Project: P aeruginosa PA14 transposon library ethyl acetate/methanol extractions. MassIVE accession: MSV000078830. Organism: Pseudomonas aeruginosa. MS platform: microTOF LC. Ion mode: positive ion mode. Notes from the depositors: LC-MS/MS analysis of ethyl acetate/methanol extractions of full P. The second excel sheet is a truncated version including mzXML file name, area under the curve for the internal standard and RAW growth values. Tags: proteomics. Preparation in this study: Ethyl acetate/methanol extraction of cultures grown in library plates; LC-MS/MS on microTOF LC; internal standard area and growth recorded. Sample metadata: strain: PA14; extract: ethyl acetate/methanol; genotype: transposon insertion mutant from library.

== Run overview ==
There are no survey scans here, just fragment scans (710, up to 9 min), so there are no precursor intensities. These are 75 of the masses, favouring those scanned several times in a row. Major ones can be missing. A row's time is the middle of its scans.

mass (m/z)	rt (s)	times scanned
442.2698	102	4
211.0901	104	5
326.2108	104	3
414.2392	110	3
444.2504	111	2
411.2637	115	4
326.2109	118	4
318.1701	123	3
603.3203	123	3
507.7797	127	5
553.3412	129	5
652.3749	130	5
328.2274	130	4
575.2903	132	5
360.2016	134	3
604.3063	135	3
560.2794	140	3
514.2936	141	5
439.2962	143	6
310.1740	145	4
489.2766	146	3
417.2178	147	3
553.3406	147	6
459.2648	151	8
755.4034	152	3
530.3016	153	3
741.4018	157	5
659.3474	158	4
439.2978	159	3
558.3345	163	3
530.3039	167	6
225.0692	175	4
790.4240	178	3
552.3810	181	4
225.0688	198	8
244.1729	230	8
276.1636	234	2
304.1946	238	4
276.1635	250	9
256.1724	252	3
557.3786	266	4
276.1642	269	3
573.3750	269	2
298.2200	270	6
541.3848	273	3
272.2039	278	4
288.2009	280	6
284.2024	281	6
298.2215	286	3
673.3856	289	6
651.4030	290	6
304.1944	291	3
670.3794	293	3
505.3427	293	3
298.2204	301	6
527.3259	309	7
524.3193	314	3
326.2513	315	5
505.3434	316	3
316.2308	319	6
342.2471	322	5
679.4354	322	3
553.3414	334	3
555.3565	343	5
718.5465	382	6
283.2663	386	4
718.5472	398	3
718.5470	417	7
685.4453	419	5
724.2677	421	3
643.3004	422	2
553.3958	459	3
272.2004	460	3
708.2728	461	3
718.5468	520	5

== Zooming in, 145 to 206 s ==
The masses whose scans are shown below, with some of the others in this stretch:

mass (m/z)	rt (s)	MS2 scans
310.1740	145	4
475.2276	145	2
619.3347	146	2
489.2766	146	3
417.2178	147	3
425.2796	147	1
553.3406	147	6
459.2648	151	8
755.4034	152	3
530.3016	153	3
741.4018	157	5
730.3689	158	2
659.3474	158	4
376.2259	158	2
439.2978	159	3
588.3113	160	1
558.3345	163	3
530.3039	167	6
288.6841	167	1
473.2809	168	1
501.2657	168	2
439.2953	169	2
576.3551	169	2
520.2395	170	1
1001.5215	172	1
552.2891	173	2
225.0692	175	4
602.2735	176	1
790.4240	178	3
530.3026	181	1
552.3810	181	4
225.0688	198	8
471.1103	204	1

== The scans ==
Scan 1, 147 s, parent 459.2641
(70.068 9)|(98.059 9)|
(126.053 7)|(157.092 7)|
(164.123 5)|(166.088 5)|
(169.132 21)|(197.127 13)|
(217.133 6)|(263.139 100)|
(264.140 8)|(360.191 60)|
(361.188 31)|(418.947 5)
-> C24H35N4O5+; most likely C24H34N4O5 as [M+H]+. No structure assigned. A better scan would help confirm this. Confidence 0.70.
Assigned peaks: m/z 98.059 C5H8NO+ | m/z 169.132 C9H17N2O+ | m/z 217.133 C13H17N2O+ | m/z 263.139 C14H19N2O3+ | m/z 360.191 C19H26N3O4+ (loss of C5H9NO)

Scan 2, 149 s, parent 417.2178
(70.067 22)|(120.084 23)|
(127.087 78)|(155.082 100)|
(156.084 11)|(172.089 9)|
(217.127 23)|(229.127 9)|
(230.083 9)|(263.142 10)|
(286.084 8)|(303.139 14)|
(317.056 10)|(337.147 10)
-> C21H29N4O5+; most likely C21H28N4O5 as [M+H]+. No structure assigned. Confidence 0.87. Likely class: Polypeptides. A better scan would help confirm this.
Assigned peaks: m/z 70.067 C4H8N+ | m/z 127.087 C6H11N2O+ | m/z 155.082 C7H11N2O2+ | m/z 217.127 C8H17N4O3+ | m/z 230.083 C13H12NO3+ | m/z 286.084 C14H12N3O4+
Chance of each structure for C21H28N4O5 [M+H]+: NCC(=O)N1CCCC1C(=O)NC(Cc1ccccc1)C(=O)N1CCCC1C(=O)O (in silico), p=12% | not listed, p=88%

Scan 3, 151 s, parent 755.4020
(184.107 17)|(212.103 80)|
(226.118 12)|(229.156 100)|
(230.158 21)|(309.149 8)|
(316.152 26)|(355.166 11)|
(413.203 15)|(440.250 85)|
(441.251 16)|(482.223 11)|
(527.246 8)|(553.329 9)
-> C33H55N8O12+; most likely C33H54N8O12 as [M+H]+. No structure assigned. A better scan would help confirm this. Confidence 0.82.
Assigned peaks: m/z 212.103 C9H14N3O3+ | m/z 226.118 C10H16N3O3+

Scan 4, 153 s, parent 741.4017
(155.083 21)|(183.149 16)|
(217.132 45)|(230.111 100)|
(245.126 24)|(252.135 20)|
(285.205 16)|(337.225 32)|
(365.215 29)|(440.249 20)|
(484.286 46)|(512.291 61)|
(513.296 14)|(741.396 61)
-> C36H53N8O9+; most likely C36H52N8O9 as [M+H]+. No structure assigned. A better scan would help confirm this. Confidence 0.78.
Assigned peaks: m/z 155.083 C7H11N2O2+ | m/z 183.149 C10H19N2O+ | m/z 252.135 C12H18N3O3+ | m/z 741.396 C36H53N8O9+ (precursor)
Chance of each structure for C36H52N8O9 [M+H]+: CCC(C)C(NC(=O)C1CCCN1C(=O)CNC(=O)C1CCCN1C(=O)C(N)Cc1ccccc1)C(=O)N1CCCC1C(=O)NC(CC(N)=O)C(=O)O, p=25% | not listed, p=75%

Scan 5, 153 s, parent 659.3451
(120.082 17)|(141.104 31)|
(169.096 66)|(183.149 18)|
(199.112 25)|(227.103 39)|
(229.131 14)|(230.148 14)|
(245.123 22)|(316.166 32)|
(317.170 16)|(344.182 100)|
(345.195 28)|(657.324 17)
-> C32H47N6O9+; most likely C32H46N6O9 as [M+H]+. No structure assigned. Confidence 0.91. Likely class: Carboxylic acids and derivatives. A better scan would help confirm this.
Assigned peaks: m/z 120.082 C8H10N+ | m/z 183.149 C10H19N2O+ | m/z 199.112 C14H15O+ | m/z 230.148 C10H20N3O3+
Chance of each structure for C32H46N6O9 [M+H]+: CC(N)C(=O)N1CCCC1C(=O)NC(Cc1ccccc1)C(=O)N1CCCC1C(=O)NC(CCC(=O)O)C(=O)NC(C(=O)O)C(C)C (in silico), p=20% | not listed, p=80%

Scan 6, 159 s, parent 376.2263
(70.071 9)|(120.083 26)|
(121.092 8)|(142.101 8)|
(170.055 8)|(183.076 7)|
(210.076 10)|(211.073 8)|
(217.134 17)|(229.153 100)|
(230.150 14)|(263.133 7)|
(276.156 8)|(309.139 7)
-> Ion formula probably C20H30N3O4+. Confidence 0.58.
Assigned peaks: m/z 170.055 C6H8N3O3+ | m/z 183.076 C8H11N2O3+ | m/z 210.076 C10H12NO4+ | m/z 211.073 C9H11N2O4+ | m/z 217.134 C13H17N2O+ | m/z 229.153 C11H21N2O3+ | m/z 230.150 C10H20N3O3+
Chance of each structure for C20H29N3O4 [M+H]+: Phe-Pro-Ile, CCC(C)C(NC(=O)C1CCCN1C(=O)C(N)Cc1ccccc1)C(=O)O, p=36% | CC(C)C(NC(=O)C1CCN(C(=O)C(N)Cc2ccccc2)CC1)C(=O)O, p=11% | not listed, p=53%

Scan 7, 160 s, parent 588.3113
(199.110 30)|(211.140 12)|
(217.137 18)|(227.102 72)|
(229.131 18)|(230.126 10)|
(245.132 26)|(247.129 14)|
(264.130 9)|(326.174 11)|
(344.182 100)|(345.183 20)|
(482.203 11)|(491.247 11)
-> C29H42N5O8+; most likely C29H41N5O8 as [M+H]+. No structure assigned. A better scan would help confirm this. Confidence 0.70.
Assigned peaks: m/z 211.140 C6H19N4O4+ | m/z 227.102 C10H15N2O4+ | m/z 230.126 C8H16N5O3+ | m/z 245.132 C19H17+ | m/z 247.129 C10H19N2O5+ | m/z 264.130 C8H18N5O5+ | m/z 491.247 C24H35N4O7+ (loss of C5H7NO)

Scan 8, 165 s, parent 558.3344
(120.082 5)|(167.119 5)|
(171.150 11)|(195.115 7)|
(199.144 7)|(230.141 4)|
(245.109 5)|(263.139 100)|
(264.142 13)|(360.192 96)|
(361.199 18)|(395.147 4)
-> [M+H]+ of C29H43N5O6; probably CC(C)C(N)C(=O)NC(C(=O)N1CCCC1C(=O)N1CCCC1C(=O)NC(Cc1ccccc1)C(=O)O)C(C)C or a near isomer. Confidence 0.75. Likely class: Polypeptides.
Assigned peaks: m/z 120.082 C8H10N+ | m/z 167.119 C9H15N2O+ | m/z 171.150 C9H19N2O+ | m/z 195.115 C15H15+ | m/z 199.144 C10H19N2O2+ | m/z 230.141 C12H16N5+ | m/z 245.109 C17H13N2+ | m/z 263.139 C14H19N2O3+ | m/z 361.199 C21H29O5+

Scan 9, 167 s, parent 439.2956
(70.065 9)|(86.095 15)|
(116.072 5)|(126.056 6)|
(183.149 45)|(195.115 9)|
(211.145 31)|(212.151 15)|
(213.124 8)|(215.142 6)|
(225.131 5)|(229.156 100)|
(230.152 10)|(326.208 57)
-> C22H39N4O5+; most likely C22H38N4O5 as [M+H]+. No structure assigned. Confidence 0.86. Likely class: Polypeptides. A better scan would help confirm this.
Assigned peaks: m/z 70.065 C4H8N+ | m/z 86.095 C5H12N+ | m/z 116.072 C5H10NO2+ | m/z 126.056 C6H8NO2+ | m/z 183.149 C10H19N2O+ | m/z 195.115 C15H15+ | m/z 211.145 C11H19N2O2+ | m/z 213.124 C10H17N2O3+ | m/z 229.156 C11H21N2O3+

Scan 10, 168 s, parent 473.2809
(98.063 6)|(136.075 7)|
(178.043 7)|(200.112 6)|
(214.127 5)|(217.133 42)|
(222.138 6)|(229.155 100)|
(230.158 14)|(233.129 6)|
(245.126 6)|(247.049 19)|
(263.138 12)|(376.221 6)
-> C25H37N4O5+; most likely C25H36N4O5 as [M+H]+. No structure assigned. Confidence 0.82. Likely class: Polypeptides. A better scan would help confirm this.
Assigned peaks: m/z 136.075 C8H10NO+ | m/z 217.133 C13H17N2O+ | m/z 229.155 C11H21N2O3+ | m/z 233.129 C13H17N2O2+ | m/z 263.138 C14H19N2O3+ | m/z 376.221 C20H30N3O4+ (loss of C5H7NO)
Chance of each structure for C25H36N4O5 [M+H]+: CCC(C)C(NC(=O)C1CCCN1C(=O)C(Cc1ccccc1)NC(=O)C1CCCN1)C(=O)O (in silico), p=15% | CC(C)CC(NC(=O)C1CCCN1C(=O)C(Cc1ccccc1)NC(=O)C1CCCN1)C(=O)O (in silico), p=3% | not listed, p=82%

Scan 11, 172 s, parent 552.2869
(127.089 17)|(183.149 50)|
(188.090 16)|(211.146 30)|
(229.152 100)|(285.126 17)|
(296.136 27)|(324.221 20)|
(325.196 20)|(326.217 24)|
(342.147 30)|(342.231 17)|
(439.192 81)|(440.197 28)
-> [M+Na]+ of C27H39N5O6; a weak lead is CCC(C)C(NC(=O)C1CCCN1C(=O)CNC(=O)C1CCCN1C(=O)C(N)Cc1ccccc1)C(=O)O or something close to it. This ion alone may not settle the call. Confidence 0.50.
Assigned peaks: m/z 183.149 C10H19N2O+ | m/z 229.152 C9H22N2NaO3+ | m/z 439.192 C21H28N4NaO5+

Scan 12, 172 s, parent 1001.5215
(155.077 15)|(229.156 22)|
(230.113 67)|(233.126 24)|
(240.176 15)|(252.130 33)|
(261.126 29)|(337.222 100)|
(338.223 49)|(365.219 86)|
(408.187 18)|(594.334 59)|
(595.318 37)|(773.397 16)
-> Ion formula probably C50H69N10O12+. A better scan would help confirm this. Confidence 0.78.
Chance of each structure for C50H68N10O12 [M+H]+: CCC(C)C(NC(=O)C1CCCN1C(=O)CNC(=O)C1CCCN1C(=O)C(Cc1ccccc1)NC(=O)C1CCCN1C(=O)C(N)Cc1ccc(O)cc1)C(=O)N1CCCC1C(=O)NC(CC(N)=O)C(=O)O, p=22% | not listed, p=78%

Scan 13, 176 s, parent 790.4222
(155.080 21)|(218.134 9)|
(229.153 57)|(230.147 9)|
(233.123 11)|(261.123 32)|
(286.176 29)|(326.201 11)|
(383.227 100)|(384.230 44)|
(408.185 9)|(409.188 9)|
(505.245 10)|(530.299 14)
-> [M+H]+ of C41H55N7O9; a weak lead is CCC(C)C(NC(=O)C1CCCN1C(=O)CNC(=O)C1CCCN1C(=O)C(Cc1ccccc1)NC(=O)C1CCCN1C(=O)C(N)Cc1ccc(O)cc1)C(=O)O or something close to it. Confidence 0.65.
Assigned peaks: m/z 229.153 C11H21N2O3+ | m/z 230.147 C10H20N3O3+ | m/z 233.123 C8H17N4O4+ | m/z 261.123 C14H17N2O3+

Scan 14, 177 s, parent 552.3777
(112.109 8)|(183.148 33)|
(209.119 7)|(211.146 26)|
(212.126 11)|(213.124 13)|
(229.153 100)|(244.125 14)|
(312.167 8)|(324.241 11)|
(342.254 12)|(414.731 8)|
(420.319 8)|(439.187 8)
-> Ion formula probably C28H50N5O6+. A better scan would help confirm this. Confidence 0.71.
Assigned peaks: m/z 183.148 C10H19N2O+ | m/z 213.124 C10H17N2O3+ | m/z 229.153 C11H21N2O3+ | m/z 244.125 C5H18N5O6+ | m/z 312.167 C13H22N5O4+ | m/z 342.254 C21H32N3O+
Chance of each structure for C28H49N5O6 [M+H]+: CCC(C)C(N)C(=O)N1CCCC1C(=O)NC(C(=O)N1CCCC1C(=O)NC(C(=O)O)C(C)CC)C(C)CC (in silico), p=10% | not listed, p=90%

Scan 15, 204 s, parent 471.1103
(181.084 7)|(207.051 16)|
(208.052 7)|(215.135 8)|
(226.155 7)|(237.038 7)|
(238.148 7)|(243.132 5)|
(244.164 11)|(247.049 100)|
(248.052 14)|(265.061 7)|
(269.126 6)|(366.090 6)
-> Ion formula probably C26H16N4NaO4+. A better scan would help confirm this. Confidence 0.82.

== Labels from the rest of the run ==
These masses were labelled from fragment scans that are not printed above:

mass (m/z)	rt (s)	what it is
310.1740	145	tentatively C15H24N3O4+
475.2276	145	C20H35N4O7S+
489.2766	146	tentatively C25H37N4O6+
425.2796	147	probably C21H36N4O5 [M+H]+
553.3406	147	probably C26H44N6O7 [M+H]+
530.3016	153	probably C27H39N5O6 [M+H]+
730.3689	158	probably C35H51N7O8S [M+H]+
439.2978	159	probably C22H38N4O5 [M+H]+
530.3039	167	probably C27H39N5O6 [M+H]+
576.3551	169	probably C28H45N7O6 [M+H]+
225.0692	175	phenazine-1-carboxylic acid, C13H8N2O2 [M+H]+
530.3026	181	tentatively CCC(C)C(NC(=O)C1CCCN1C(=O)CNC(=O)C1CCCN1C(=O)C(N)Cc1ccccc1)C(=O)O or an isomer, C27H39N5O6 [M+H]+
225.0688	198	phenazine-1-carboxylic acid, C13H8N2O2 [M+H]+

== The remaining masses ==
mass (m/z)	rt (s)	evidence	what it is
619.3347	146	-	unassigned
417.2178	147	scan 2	probably C21H28N4O5 [M+H]+
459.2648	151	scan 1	probably C24H34N4O5 [M+H]+
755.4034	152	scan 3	probably C33H54N8O12 [M+H]+
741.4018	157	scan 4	probably C36H52N8O9 [M+H]+
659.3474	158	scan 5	probably C32H46N6O9 [M+H]+
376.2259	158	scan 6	tentatively C20H30N3O4+
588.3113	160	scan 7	probably C29H41N5O8 [M+H]+
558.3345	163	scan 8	likely CC(C)C(N)C(=O)NC(C(=O)N1CCCC1C(=O)N1CCCC1C(=O)NC(Cc1ccccc1)C(=O)O)C(C)C or an isomer, C29H43N5O6 [M+H]+
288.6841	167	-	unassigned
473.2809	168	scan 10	probably C25H36N4O5 [M+H]+
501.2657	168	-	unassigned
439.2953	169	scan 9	probably C22H38N4O5 [M+H]+
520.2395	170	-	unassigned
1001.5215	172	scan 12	tentatively C50H69N10O12+
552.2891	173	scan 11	tentatively CCC(C)C(NC(=O)C1CCCN1C(=O)CNC(=O)C1CCCN1C(=O)C(N)Cc1ccccc1)C(=O)O or an isomer, C27H39N5O6 [M+Na]+
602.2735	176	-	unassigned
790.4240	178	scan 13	tentatively CCC(C)C(NC(=O)C1CCCN1C(=O)CNC(=O)C1CCCN1C(=O)C(Cc1ccccc1)NC(=O)C1CCCN1C(=O)C(N)Cc1ccc(O)cc1)C(=O)O or an isomer, C41H55N7O9 [M+H]+
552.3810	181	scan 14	tentatively C28H50N5O6+
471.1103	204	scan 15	tentatively C26H16N4NaO4+